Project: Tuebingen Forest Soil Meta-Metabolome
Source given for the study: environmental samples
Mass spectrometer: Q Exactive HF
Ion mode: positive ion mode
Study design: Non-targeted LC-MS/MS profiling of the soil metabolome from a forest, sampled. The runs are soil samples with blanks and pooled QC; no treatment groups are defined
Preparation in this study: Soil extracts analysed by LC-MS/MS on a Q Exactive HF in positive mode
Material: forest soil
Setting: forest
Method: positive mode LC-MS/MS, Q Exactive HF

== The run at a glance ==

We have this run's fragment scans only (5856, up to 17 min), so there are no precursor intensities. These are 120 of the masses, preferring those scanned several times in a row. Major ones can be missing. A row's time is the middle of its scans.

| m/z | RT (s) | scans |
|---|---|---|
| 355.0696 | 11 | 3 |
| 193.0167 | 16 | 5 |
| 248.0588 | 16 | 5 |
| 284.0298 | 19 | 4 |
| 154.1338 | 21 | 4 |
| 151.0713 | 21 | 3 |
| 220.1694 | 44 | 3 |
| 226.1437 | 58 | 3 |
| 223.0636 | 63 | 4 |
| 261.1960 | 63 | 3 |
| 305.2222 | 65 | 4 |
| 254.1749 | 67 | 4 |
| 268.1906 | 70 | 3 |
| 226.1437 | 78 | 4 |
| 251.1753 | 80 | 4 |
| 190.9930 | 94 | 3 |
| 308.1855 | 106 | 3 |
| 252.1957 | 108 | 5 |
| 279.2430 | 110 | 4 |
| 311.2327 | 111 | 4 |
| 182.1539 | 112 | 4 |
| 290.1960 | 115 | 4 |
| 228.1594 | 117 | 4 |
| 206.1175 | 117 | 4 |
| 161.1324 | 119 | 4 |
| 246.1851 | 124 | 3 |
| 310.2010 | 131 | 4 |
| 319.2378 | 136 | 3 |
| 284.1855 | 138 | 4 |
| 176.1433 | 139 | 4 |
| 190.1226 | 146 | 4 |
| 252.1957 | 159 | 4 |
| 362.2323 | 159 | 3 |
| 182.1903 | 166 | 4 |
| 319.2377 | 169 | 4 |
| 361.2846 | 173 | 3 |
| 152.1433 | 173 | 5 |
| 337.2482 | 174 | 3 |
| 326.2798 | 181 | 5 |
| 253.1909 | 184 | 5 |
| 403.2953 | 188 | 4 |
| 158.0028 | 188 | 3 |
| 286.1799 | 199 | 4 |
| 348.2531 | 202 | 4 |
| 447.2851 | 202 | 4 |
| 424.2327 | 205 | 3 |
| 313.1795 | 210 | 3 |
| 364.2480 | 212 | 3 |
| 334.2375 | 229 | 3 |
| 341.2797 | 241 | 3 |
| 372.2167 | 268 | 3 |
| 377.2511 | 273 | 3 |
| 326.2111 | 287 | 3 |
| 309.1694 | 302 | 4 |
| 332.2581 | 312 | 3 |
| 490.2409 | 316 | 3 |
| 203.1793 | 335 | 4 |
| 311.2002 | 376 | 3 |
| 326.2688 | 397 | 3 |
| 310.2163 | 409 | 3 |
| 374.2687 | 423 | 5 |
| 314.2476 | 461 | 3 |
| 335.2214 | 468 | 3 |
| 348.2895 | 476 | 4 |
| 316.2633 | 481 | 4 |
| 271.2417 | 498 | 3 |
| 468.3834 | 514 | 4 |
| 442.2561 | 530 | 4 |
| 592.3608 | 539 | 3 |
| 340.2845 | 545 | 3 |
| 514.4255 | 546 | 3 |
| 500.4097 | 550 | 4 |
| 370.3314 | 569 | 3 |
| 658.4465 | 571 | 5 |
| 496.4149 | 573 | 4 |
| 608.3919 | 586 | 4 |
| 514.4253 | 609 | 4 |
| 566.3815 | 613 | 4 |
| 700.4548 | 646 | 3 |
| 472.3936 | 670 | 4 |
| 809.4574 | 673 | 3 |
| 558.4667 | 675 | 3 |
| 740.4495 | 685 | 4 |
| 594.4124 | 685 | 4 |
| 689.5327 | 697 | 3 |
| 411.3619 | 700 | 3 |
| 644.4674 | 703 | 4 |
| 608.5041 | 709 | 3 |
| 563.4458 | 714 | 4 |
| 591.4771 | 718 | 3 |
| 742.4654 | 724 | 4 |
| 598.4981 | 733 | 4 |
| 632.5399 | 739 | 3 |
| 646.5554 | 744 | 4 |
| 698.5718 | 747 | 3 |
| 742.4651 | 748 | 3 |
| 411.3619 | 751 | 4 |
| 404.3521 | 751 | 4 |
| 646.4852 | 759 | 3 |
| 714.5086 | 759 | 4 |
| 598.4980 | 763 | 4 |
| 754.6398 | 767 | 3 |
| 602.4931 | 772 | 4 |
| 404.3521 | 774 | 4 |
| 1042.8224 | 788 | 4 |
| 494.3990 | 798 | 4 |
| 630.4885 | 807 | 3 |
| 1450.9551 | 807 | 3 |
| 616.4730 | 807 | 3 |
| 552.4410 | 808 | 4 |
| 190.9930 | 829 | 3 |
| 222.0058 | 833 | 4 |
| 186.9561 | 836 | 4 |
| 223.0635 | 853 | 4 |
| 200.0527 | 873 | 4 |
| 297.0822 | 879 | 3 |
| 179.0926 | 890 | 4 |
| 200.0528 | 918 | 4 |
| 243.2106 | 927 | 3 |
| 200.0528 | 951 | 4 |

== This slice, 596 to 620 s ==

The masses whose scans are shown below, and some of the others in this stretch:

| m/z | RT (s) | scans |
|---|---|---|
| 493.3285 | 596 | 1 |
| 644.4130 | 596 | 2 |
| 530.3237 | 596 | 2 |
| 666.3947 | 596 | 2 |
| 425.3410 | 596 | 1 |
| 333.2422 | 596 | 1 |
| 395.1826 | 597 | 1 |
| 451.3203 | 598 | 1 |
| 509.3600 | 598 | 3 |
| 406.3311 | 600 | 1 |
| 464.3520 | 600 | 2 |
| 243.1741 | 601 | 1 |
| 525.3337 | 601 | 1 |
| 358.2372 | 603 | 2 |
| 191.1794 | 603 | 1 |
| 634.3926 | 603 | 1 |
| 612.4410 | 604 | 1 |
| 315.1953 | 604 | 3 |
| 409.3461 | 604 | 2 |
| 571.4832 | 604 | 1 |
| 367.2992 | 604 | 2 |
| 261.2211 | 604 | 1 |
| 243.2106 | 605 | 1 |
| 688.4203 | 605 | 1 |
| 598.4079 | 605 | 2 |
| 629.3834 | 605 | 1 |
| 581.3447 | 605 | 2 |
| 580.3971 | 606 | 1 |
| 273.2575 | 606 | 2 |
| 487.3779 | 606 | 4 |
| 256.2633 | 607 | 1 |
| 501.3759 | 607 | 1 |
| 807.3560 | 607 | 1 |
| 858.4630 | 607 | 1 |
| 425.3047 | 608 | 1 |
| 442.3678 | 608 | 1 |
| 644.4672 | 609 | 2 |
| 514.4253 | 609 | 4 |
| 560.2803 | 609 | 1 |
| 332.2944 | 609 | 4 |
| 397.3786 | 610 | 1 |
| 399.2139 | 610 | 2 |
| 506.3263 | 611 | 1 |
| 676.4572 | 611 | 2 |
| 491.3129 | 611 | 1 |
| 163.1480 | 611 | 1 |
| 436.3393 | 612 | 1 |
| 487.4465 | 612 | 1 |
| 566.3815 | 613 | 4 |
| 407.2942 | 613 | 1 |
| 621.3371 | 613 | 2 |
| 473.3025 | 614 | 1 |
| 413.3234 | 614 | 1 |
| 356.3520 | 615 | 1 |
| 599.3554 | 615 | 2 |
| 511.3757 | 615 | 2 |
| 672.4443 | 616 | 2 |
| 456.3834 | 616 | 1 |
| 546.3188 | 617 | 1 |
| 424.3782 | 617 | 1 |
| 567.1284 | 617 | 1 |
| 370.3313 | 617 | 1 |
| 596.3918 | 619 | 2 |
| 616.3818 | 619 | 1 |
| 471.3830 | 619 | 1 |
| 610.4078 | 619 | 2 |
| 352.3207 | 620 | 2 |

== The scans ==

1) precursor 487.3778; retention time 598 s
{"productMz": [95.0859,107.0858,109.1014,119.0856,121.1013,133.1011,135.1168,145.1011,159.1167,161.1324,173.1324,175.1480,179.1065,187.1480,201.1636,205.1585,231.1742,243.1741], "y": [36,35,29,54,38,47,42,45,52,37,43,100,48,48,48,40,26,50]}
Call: Ion formula C31H51O4+; adduct and structure open. Likely class: Prenol lipids.
Annotated peaks: m/z 95.0859 C7H11+; m/z 107.0858 C8H11+; m/z 109.1014 C8H13+; m/z 119.0856 C9H11+; m/z 175.1480 C13H19+; m/z 179.1065 C11H15O2+; m/z 187.1480 C14H19+; m/z 201.1636 C15H21+; m/z 205.1585 C14H21O+; m/z 231.1742 C16H23O+; m/z 243.1741 C17H23O+

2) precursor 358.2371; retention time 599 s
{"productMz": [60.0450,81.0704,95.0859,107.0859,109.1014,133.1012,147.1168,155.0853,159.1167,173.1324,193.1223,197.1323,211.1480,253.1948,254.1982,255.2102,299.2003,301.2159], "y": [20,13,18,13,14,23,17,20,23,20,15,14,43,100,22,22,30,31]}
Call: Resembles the [M+CH3CN+H]+ spectrum of a known compound (C=CC1(C)C=C2C(O)CC3C(C)(C(=O)O)CCCC3(C)C2CC1, m/z 360.2533); the precursor differs by -H2. That gives C20H28O3 ([M+CH3CN+H]+). The link is tentative.
Annotated peaks: m/z 81.0704 C6H9+; m/z 95.0859 C7H11+; m/z 107.0859 C8H11+; m/z 109.1014 C8H13+; m/z 155.0853 C12H11+; m/z 193.1223 C12H17O2+; m/z 197.1323 C15H17+; m/z 211.1480 C16H19+; m/z 253.1948 C19H25+; m/z 255.2102 C19H27+; m/z 299.2003 C20H27O2+; m/z 301.2159 C20H29O2+

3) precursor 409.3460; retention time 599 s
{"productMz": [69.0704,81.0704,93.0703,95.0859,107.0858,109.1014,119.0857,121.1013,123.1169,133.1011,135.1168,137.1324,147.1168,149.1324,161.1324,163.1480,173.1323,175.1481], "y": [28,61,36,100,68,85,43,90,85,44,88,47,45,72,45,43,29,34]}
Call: Ion formula C29H45O+; adduct and structure open.
Annotated peaks: m/z 69.0704 C5H9+; m/z 81.0704 C6H9+; m/z 93.0703 C7H9+; m/z 95.0859 C7H11+; m/z 107.0858 C8H11+; m/z 109.1014 C8H13+; m/z 119.0857 C9H11+; m/z 137.1324 C10H17+; m/z 163.1480 C12H19+; m/z 175.1481 C13H19+

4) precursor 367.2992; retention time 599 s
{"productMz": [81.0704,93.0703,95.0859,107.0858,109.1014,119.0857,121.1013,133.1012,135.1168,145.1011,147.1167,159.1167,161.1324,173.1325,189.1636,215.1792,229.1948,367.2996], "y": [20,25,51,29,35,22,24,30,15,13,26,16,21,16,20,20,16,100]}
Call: Ion formula C26H39O+; adduct and structure open.
Annotated peaks: m/z 81.0704 C6H9+; m/z 93.0703 C7H9+; m/z 95.0859 C7H11+; m/z 107.0858 C8H11+; m/z 109.1014 C8H13+; m/z 119.0857 C9H11+; m/z 189.1636 C14H21+; m/z 215.1792 C16H23+; m/z 229.1948 C17H25+; m/z 367.2996 precursor

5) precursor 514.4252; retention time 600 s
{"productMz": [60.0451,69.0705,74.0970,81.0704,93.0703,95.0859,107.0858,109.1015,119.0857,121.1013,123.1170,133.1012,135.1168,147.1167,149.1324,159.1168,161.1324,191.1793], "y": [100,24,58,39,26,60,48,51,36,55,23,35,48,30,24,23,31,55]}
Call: Ion formula C33H56NO3+; adduct and structure open.
Annotated peaks: m/z 60.0451 C2H6NO+; m/z 69.0705 C5H9+; m/z 74.0970 C4H12N+; m/z 81.0704 C6H9+; m/z 93.0703 C7H9+; m/z 95.0859 C7H11+; m/z 107.0858 C8H11+; m/z 109.1015 C8H13+; m/z 119.0857 C9H11+; m/z 191.1793 C14H23+

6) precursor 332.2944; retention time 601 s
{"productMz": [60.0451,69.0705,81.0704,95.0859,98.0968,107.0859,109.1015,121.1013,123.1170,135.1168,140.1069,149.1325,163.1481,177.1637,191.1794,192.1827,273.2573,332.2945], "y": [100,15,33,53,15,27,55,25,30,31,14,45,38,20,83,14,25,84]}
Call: Ion formula C22H38NO+; adduct and structure open.
Annotated peaks: m/z 60.0451 C2H6NO+; m/z 69.0705 C5H9+; m/z 81.0704 C6H9+; m/z 95.0859 C7H11+; m/z 98.0968 C6H12N+; m/z 107.0859 C8H11+; m/z 109.1015 C8H13+; m/z 140.1069 C8H14NO+; m/z 163.1481 C12H19+; m/z 177.1637 C13H21+; m/z 191.1794 C14H23+; m/z 273.2573 C20H33+; m/z 332.2945 precursor

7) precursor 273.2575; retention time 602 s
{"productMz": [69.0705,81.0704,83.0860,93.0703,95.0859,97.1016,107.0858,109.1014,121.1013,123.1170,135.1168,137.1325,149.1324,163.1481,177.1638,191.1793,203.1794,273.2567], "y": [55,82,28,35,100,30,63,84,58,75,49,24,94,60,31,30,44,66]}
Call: Ion formula C20H33+; adduct and structure open.
Annotated peaks: m/z 69.0705 C5H9+; m/z 81.0704 C6H9+; m/z 83.0860 C6H11+; m/z 93.0703 C7H9+; m/z 95.0859 C7H11+; m/z 97.1016 C7H13+; m/z 107.0858 C8H11+; m/z 109.1014 C8H13+; m/z 137.1325 C10H17+; m/z 163.1481 C12H19+; m/z 177.1638 C13H21+; m/z 191.1793 C14H23+; m/z 203.1794 C15H23+; m/z 273.2567 precursor

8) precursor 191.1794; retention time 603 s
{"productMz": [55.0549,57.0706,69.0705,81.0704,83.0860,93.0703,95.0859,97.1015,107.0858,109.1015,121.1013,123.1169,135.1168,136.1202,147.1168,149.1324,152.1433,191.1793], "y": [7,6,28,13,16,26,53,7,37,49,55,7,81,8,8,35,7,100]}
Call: Ion formula C14H23+; adduct and structure open.
Annotated peaks: m/z 55.0549 C4H7+; m/z 57.0706 C4H9+; m/z 69.0705 C5H9+; m/z 81.0704 C6H9+; m/z 83.0860 C6H11+; m/z 93.0703 C7H9+; m/z 95.0859 C7H11+; m/z 97.1015 C7H13+; m/z 107.0858 C8H11+; m/z 109.1015 C8H13+; m/z 191.1793 precursor

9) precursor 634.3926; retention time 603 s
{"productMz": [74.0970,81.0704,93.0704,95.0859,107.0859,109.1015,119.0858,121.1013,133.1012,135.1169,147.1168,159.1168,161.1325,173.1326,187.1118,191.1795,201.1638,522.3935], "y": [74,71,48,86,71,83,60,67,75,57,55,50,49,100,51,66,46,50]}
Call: The ion is best explained as C35H56NO9+.
Annotated peaks: m/z 74.0970 C4H12N+; m/z 81.0704 C6H9+; m/z 93.0704 C7H9+; m/z 95.0859 C7H11+; m/z 107.0859 C8H11+; m/z 109.1015 C8H13+; m/z 119.0858 C9H11+; m/z 187.1118 C13H15O+; m/z 191.1795 C14H23+; m/z 201.1638 C15H21+; m/z 522.3935 C34H52NO3+

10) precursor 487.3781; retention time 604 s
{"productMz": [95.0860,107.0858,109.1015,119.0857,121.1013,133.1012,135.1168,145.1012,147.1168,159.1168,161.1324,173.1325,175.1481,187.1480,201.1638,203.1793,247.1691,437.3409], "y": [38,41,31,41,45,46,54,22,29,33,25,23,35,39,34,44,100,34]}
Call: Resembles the [M+H]+ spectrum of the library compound (CC(C(O)C=CC(C)(C)O)C1CCC2(C)C3C(=O)C=C4C(CCC(O)C4(C)C)C3(C)CCC12C, m/z 473.3625); the precursor differs by +CH2. So [M+H]+ of C31H50O4. The formula is firmer than the structure.
Annotated peaks: m/z 95.0860 C7H11+; m/z 107.0858 C8H11+; m/z 109.1015 C8H13+; m/z 119.0857 C9H11+; m/z 175.1481 C13H19+; m/z 187.1480 C14H19+; m/z 201.1638 C15H21+; m/z 203.1793 C15H23+

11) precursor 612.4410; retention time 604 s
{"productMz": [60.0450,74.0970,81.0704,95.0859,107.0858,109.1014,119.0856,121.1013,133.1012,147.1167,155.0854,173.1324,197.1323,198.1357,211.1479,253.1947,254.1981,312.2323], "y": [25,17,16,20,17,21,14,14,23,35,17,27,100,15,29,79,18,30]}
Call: Candidate ion formulas, none certain: C41H58NO3+ 0.75. If C41H58NO3+: fragment formulas: 312.2323 C21H30NO+, 253.1947 C19H25+, 211.1479 C16H19+, 197.1323 C15H17+, 155.0854 C12H11+, 119.0856 C9H11+, 109.1014 C8H13+, 107.0858 C8H11+, 95.0859 C7H11+, 81.0704 C6H9+, 74.0970 C4H12N+, 60.0450 C2H6NO+. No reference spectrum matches.

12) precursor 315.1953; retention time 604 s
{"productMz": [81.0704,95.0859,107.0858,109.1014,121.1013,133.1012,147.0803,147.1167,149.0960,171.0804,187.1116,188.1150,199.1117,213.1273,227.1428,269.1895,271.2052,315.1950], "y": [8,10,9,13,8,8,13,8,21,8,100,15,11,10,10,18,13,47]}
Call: [M+H]+ of C20H26O3. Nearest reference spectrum 1,4a-dimethyl-9-oxo-7-propan-2-yl-3,4,10,10a-tetrahydro-2H-phenanthrene-1-carboxylic acid, CC(C)c1ccc2c(c1)C(=O)CC1C(C)(C(=O)O)CCCC21C; the fit is partial, so an isomer is as likely. Compound class: Prenol lipids.
Annotated peaks: m/z 81.0704 C6H9+; m/z 107.0858 C8H11+; m/z 109.1014 C8H13+; m/z 147.0803 C10H11O+; m/z 149.0960 C10H13O+; m/z 171.0804 C12H11O+; m/z 187.1116 C13H15O+; m/z 199.1117 C14H15O+; m/z 213.1273 C15H17O+; m/z 227.1428 C16H19O+; m/z 269.1895 C19H25O+; m/z 271.2052 C19H27O+; m/z 315.1950 precursor

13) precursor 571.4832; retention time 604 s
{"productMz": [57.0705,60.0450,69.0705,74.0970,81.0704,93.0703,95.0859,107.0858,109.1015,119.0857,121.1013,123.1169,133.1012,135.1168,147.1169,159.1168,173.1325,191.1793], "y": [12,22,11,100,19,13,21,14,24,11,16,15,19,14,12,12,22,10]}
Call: Low-mass fragments fit 119.0857 C9H11+, 109.1015 C8H13+, 107.0858 C8H11+, 95.0859 C7H11+, 93.0703 C7H9+, 81.0704 C6H9+. Formula: undetermined. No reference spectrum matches.

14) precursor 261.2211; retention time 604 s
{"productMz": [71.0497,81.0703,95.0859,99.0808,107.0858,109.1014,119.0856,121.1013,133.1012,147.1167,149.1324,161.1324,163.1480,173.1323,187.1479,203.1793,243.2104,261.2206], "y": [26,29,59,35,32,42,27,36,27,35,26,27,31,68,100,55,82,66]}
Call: Ion formula C18H29O+; adduct and structure open.
Annotated peaks: m/z 71.0497 C4H7O+; m/z 81.0703 C6H9+; m/z 95.0859 C7H11+; m/z 99.0808 C6H11O+; m/z 107.0858 C8H11+; m/z 109.1014 C8H13+; m/z 119.0856 C9H11+; m/z 163.1480 C12H19+; m/z 187.1479 C14H19+; m/z 203.1793 C15H23+; m/z 243.2104 C18H27+; m/z 261.2206 precursor

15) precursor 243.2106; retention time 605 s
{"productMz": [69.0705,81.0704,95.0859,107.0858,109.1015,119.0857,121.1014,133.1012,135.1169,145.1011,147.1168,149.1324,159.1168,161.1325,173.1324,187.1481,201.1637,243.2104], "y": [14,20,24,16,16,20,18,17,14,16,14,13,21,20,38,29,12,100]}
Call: Ion formula C18H27+; adduct and structure open.
Annotated peaks: m/z 69.0705 C5H9+; m/z 81.0704 C6H9+; m/z 95.0859 C7H11+; m/z 107.0858 C8H11+; m/z 109.1015 C8H13+; m/z 119.0857 C9H11+; m/z 187.1481 C14H19+; m/z 201.1637 C15H21+; m/z 243.2104 precursor

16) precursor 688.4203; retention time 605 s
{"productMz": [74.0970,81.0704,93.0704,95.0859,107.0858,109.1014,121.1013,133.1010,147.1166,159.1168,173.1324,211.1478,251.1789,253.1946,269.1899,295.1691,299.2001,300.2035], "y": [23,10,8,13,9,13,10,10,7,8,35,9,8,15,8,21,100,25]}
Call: Low-mass fragments fit 109.1014 C8H13+, 107.0858 C8H11+, 95.0859 C7H11+, 93.0704 C7H9+, 81.0704 C6H9+. Formula: undetermined. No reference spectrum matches.

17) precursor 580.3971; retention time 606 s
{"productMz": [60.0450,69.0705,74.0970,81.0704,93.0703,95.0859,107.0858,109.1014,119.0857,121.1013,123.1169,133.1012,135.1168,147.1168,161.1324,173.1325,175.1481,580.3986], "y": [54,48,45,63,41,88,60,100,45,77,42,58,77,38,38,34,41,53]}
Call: Ion formula C34H55NNaO5+; adduct and structure open. Another ion of the same compound would help confirm this.
Annotated peaks: m/z 60.0450 C2H6NO+; m/z 69.0705 C5H9+; m/z 74.0970 C4H12N+; m/z 81.0704 C6H9+; m/z 93.0703 C7H9+; m/z 95.0859 C7H11+; m/z 107.0858 C8H11+; m/z 109.1014 C8H13+; m/z 119.0857 C9H11+; m/z 175.1481 C13H19+; m/z 580.3986 precursor

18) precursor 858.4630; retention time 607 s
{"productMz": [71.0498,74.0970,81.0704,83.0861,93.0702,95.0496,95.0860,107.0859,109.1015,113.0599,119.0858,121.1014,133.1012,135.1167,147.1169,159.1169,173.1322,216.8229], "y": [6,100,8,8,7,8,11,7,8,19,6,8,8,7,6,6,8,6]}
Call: Low-mass fragments fit 119.0858 C9H11+, 113.0599 C6H9O2+, 109.1015 C8H13+, 107.0859 C8H11+, 95.0860 C7H11+, 95.0496 C6H7O+, 93.0702 C7H9+, 83.0861 C6H11+, 81.0704 C6H9+. Formula: undetermined. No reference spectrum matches.

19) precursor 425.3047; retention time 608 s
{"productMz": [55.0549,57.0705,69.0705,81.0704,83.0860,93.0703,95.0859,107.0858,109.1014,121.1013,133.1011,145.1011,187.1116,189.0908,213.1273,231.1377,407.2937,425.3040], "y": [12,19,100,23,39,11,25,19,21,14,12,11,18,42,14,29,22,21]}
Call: Ion formula C28H41O3+; adduct and structure open.
Annotated peaks: m/z 55.0549 C4H7+; m/z 57.0705 C4H9+; m/z 69.0705 C5H9+; m/z 81.0704 C6H9+; m/z 83.0860 C6H11+; m/z 93.0703 C7H9+; m/z 95.0859 C7H11+; m/z 107.0858 C8H11+; m/z 109.1014 C8H13+; m/z 187.1116 C13H15O+; m/z 189.0908 C12H13O2+; m/z 213.1273 C15H17O+; m/z 231.1377 C15H19O2+; m/z 407.2937 C28H39O2+; m/z 425.3040 precursor

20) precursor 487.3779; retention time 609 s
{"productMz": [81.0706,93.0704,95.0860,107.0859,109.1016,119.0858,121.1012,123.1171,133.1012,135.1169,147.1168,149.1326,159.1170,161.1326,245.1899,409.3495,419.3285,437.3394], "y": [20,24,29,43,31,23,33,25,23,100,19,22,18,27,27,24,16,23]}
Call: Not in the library, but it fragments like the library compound (CC(=O)OC(C)(C)C1CCC(C)(C2CCC3(C)C2CCC2C4(C)CCC(O)C(C)(C)C4CCC23C)O1) offset by -16.0313 = -CH4. Formula C31H50O4, [M+H]+. Treat the relationship as a lead only.
Annotated peaks: m/z 81.0706 C6H9+; m/z 93.0704 C7H9+; m/z 95.0860 C7H11+; m/z 107.0859 C8H11+; m/z 109.1016 C8H13+; m/z 119.0858 C9H11+

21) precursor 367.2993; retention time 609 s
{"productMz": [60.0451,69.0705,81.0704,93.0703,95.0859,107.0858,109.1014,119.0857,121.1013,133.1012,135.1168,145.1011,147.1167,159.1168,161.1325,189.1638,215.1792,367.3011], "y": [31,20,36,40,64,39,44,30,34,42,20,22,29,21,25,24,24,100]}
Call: Ion formula C26H39O+; adduct and structure open.
Annotated peaks: m/z 69.0705 C5H9+; m/z 81.0704 C6H9+; m/z 93.0703 C7H9+; m/z 95.0859 C7H11+; m/z 107.0858 C8H11+; m/z 109.1014 C8H13+; m/z 119.0857 C9H11+; m/z 189.1638 C14H21+; m/z 215.1792 C16H23+; m/z 367.3011 precursor

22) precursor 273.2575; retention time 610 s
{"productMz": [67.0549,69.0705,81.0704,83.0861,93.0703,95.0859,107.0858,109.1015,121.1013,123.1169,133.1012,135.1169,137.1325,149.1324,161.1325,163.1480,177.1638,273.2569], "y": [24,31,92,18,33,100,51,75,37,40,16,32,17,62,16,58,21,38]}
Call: Ion formula C20H33+; adduct and structure open.
Annotated peaks: m/z 67.0549 C5H7+; m/z 69.0705 C5H9+; m/z 81.0704 C6H9+; m/z 83.0861 C6H11+; m/z 93.0703 C7H9+; m/z 95.0859 C7H11+; m/z 107.0858 C8H11+; m/z 109.1015 C8H13+; m/z 137.1325 C10H17+; m/z 163.1480 C12H19+; m/z 177.1638 C13H21+; m/z 273.2569 precursor

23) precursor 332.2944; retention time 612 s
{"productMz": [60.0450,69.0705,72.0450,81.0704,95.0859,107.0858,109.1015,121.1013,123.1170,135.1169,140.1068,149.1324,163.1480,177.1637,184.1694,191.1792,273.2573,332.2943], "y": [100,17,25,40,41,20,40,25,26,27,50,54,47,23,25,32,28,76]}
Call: Ion formula C22H38NO+; adduct and structure open.
Annotated peaks: m/z 60.0450 C2H6NO+; m/z 69.0705 C5H9+; m/z 72.0450 C3H6NO+; m/z 81.0704 C6H9+; m/z 95.0859 C7H11+; m/z 107.0858 C8H11+; m/z 109.1015 C8H13+; m/z 140.1068 C8H14NO+; m/z 163.1480 C12H19+; m/z 177.1637 C13H21+; m/z 184.1694 C11H22NO+; m/z 191.1792 C14H23+; m/z 273.2573 C20H33+; m/z 332.2943 precursor

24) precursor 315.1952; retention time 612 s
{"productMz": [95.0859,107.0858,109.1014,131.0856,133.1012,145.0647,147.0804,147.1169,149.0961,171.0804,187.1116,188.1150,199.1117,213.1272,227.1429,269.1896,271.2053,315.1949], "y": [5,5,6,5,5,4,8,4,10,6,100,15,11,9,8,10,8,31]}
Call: [M+H]+ of C20H26O3. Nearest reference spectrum 1,4a-dimethyl-9-oxo-7-propan-2-yl-3,4,10,10a-tetrahydro-2H-phenanthrene-1-carboxylic acid, CC(C)c1ccc2c(c1)C(=O)CC1C(C)(C(=O)O)CCCC21C; the fit is partial, so an isomer is as likely. (Lipids and lipid-like molecules / Prenol lipids).
Annotated peaks: m/z 107.0858 C8H11+; m/z 109.1014 C8H13+; m/z 145.0647 C10H9O+; m/z 147.0804 C10H11O+; m/z 149.0961 C10H13O+; m/z 171.0804 C12H11O+; m/z 187.1116 C13H15O+; m/z 199.1117 C14H15O+; m/z 213.1272 C15H17O+; m/z 227.1429 C16H19O+; m/z 269.1896 C19H25O+; m/z 271.2053 C19H27O+; m/z 315.1949 precursor

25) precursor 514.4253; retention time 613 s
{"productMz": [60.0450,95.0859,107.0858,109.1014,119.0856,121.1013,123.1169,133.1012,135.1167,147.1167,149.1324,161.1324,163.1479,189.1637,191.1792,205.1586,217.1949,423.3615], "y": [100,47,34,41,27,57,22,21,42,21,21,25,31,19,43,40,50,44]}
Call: Ion formula C33H56NO3+; adduct and structure open.
Annotated peaks: m/z 60.0450 C2H6NO+; m/z 95.0859 C7H11+; m/z 107.0858 C8H11+; m/z 109.1014 C8H13+; m/z 119.0856 C9H11+; m/z 163.1479 C12H19+; m/z 189.1637 C14H21+; m/z 191.1792 C14H23+; m/z 205.1586 C14H21O+; m/z 217.1949 C16H25+; m/z 423.3615 C30H47O+

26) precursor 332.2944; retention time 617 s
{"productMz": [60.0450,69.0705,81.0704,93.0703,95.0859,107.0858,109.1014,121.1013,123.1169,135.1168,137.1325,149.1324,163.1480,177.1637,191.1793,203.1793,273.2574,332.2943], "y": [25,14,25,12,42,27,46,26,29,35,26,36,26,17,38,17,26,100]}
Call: Ion formula C22H38NO+; adduct and structure open.
Annotated peaks: m/z 60.0450 C2H6NO+; m/z 69.0705 C5H9+; m/z 81.0704 C6H9+; m/z 93.0703 C7H9+; m/z 95.0859 C7H11+; m/z 107.0858 C8H11+; m/z 109.1014 C8H13+; m/z 137.1325 C10H17+; m/z 163.1480 C12H19+; m/z 177.1637 C13H21+; m/z 191.1793 C14H23+; m/z 203.1793 C15H23+; m/z 273.2574 C20H33+; m/z 332.2943 precursor

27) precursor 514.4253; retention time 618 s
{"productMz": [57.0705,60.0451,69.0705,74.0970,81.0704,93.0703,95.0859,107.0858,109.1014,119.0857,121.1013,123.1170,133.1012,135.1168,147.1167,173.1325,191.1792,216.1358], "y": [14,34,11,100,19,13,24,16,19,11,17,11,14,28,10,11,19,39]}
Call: Ion formula C33H56NO3+; adduct and structure open.
Annotated peaks: m/z 57.0705 C4H9+; m/z 60.0451 C2H6NO+; m/z 69.0705 C5H9+; m/z 74.0970 C4H12N+; m/z 81.0704 C6H9+; m/z 93.0703 C7H9+; m/z 95.0859 C7H11+; m/z 107.0858 C8H11+; m/z 109.1014 C8H13+; m/z 119.0857 C9H11+; m/z 191.1792 C14H23+

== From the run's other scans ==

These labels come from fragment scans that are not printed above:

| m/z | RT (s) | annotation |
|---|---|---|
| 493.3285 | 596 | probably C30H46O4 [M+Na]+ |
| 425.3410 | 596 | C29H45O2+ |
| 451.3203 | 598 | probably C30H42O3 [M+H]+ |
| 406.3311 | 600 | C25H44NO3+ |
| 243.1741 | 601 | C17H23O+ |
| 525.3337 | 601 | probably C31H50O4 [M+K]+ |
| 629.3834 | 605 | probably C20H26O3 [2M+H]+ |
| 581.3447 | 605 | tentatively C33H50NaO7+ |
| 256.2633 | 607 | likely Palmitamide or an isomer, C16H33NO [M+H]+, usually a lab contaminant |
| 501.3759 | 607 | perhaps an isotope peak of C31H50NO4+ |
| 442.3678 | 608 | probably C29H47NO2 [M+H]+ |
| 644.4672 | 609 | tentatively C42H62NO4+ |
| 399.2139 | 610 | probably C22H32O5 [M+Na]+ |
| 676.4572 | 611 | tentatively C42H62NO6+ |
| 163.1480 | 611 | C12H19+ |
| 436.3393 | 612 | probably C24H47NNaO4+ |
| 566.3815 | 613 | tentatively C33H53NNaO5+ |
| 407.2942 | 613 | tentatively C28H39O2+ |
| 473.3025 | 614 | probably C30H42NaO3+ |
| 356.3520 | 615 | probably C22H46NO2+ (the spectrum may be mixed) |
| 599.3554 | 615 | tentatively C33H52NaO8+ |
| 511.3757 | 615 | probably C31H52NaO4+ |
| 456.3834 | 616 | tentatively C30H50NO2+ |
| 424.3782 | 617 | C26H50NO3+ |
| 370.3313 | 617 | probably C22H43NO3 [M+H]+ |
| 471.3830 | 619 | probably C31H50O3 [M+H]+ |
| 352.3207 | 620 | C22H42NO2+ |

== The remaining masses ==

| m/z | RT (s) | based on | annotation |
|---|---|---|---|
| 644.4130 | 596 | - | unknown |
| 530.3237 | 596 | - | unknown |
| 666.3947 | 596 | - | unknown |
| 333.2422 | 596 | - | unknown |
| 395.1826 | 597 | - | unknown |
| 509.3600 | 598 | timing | probably [M+Na]+ of the molecule that gives 525.3337 (C31H50O4) |
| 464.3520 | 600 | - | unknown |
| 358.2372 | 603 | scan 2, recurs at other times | probably C20H28O3 [M+CH3CN+H]+ (perhaps background, or a peak's tail) |
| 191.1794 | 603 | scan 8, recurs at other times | C14H23+ (perhaps background, or a peak's tail) |
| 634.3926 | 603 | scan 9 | C35H56NO9+ |
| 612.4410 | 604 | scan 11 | unknown |
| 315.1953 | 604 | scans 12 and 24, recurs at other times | tentatively 1,4a-dimethyl-9-oxo-7-propan-2-yl-3,4,10,10a-tetrahydro-2H-phenanthrene-1-carboxylic acid or an isomer, C20H26O3 [M+H]+ (perhaps background, or a peak's tail) |
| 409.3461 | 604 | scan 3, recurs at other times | C29H45O+ (perhaps background, or a peak's tail) |
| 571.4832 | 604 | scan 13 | unknown |
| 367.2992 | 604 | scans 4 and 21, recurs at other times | C26H39O+ (perhaps background, or a peak's tail) |
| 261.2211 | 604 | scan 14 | C18H29O+ |
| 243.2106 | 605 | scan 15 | C18H27+ |
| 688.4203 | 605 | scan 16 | unknown |
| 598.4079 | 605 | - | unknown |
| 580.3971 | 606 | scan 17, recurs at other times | probably C34H55NNaO5+ (perhaps background, or a peak's tail) |
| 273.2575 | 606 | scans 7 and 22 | C20H33+ |
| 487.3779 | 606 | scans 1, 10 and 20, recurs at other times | probably C31H50O4 [M+H]+ (perhaps background, or a peak's tail) |
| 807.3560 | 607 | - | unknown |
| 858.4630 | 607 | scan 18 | unknown |
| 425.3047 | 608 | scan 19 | C28H41O3+ |
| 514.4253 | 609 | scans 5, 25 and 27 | C33H56NO3+ |
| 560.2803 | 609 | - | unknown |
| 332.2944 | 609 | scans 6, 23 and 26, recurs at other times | C22H38NO+ (perhaps background, or a peak's tail) |
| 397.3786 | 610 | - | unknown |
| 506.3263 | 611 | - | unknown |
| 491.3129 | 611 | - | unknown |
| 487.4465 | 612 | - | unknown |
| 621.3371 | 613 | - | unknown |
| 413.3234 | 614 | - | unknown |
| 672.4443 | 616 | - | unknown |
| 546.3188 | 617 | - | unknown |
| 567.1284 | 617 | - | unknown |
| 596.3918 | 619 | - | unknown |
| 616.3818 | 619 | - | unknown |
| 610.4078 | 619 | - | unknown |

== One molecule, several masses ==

- At 601 s, 2 masses probably come from one molecule, C31H50O4: 525.3337 [M+K]+ and 509.3600 [M+Na]+.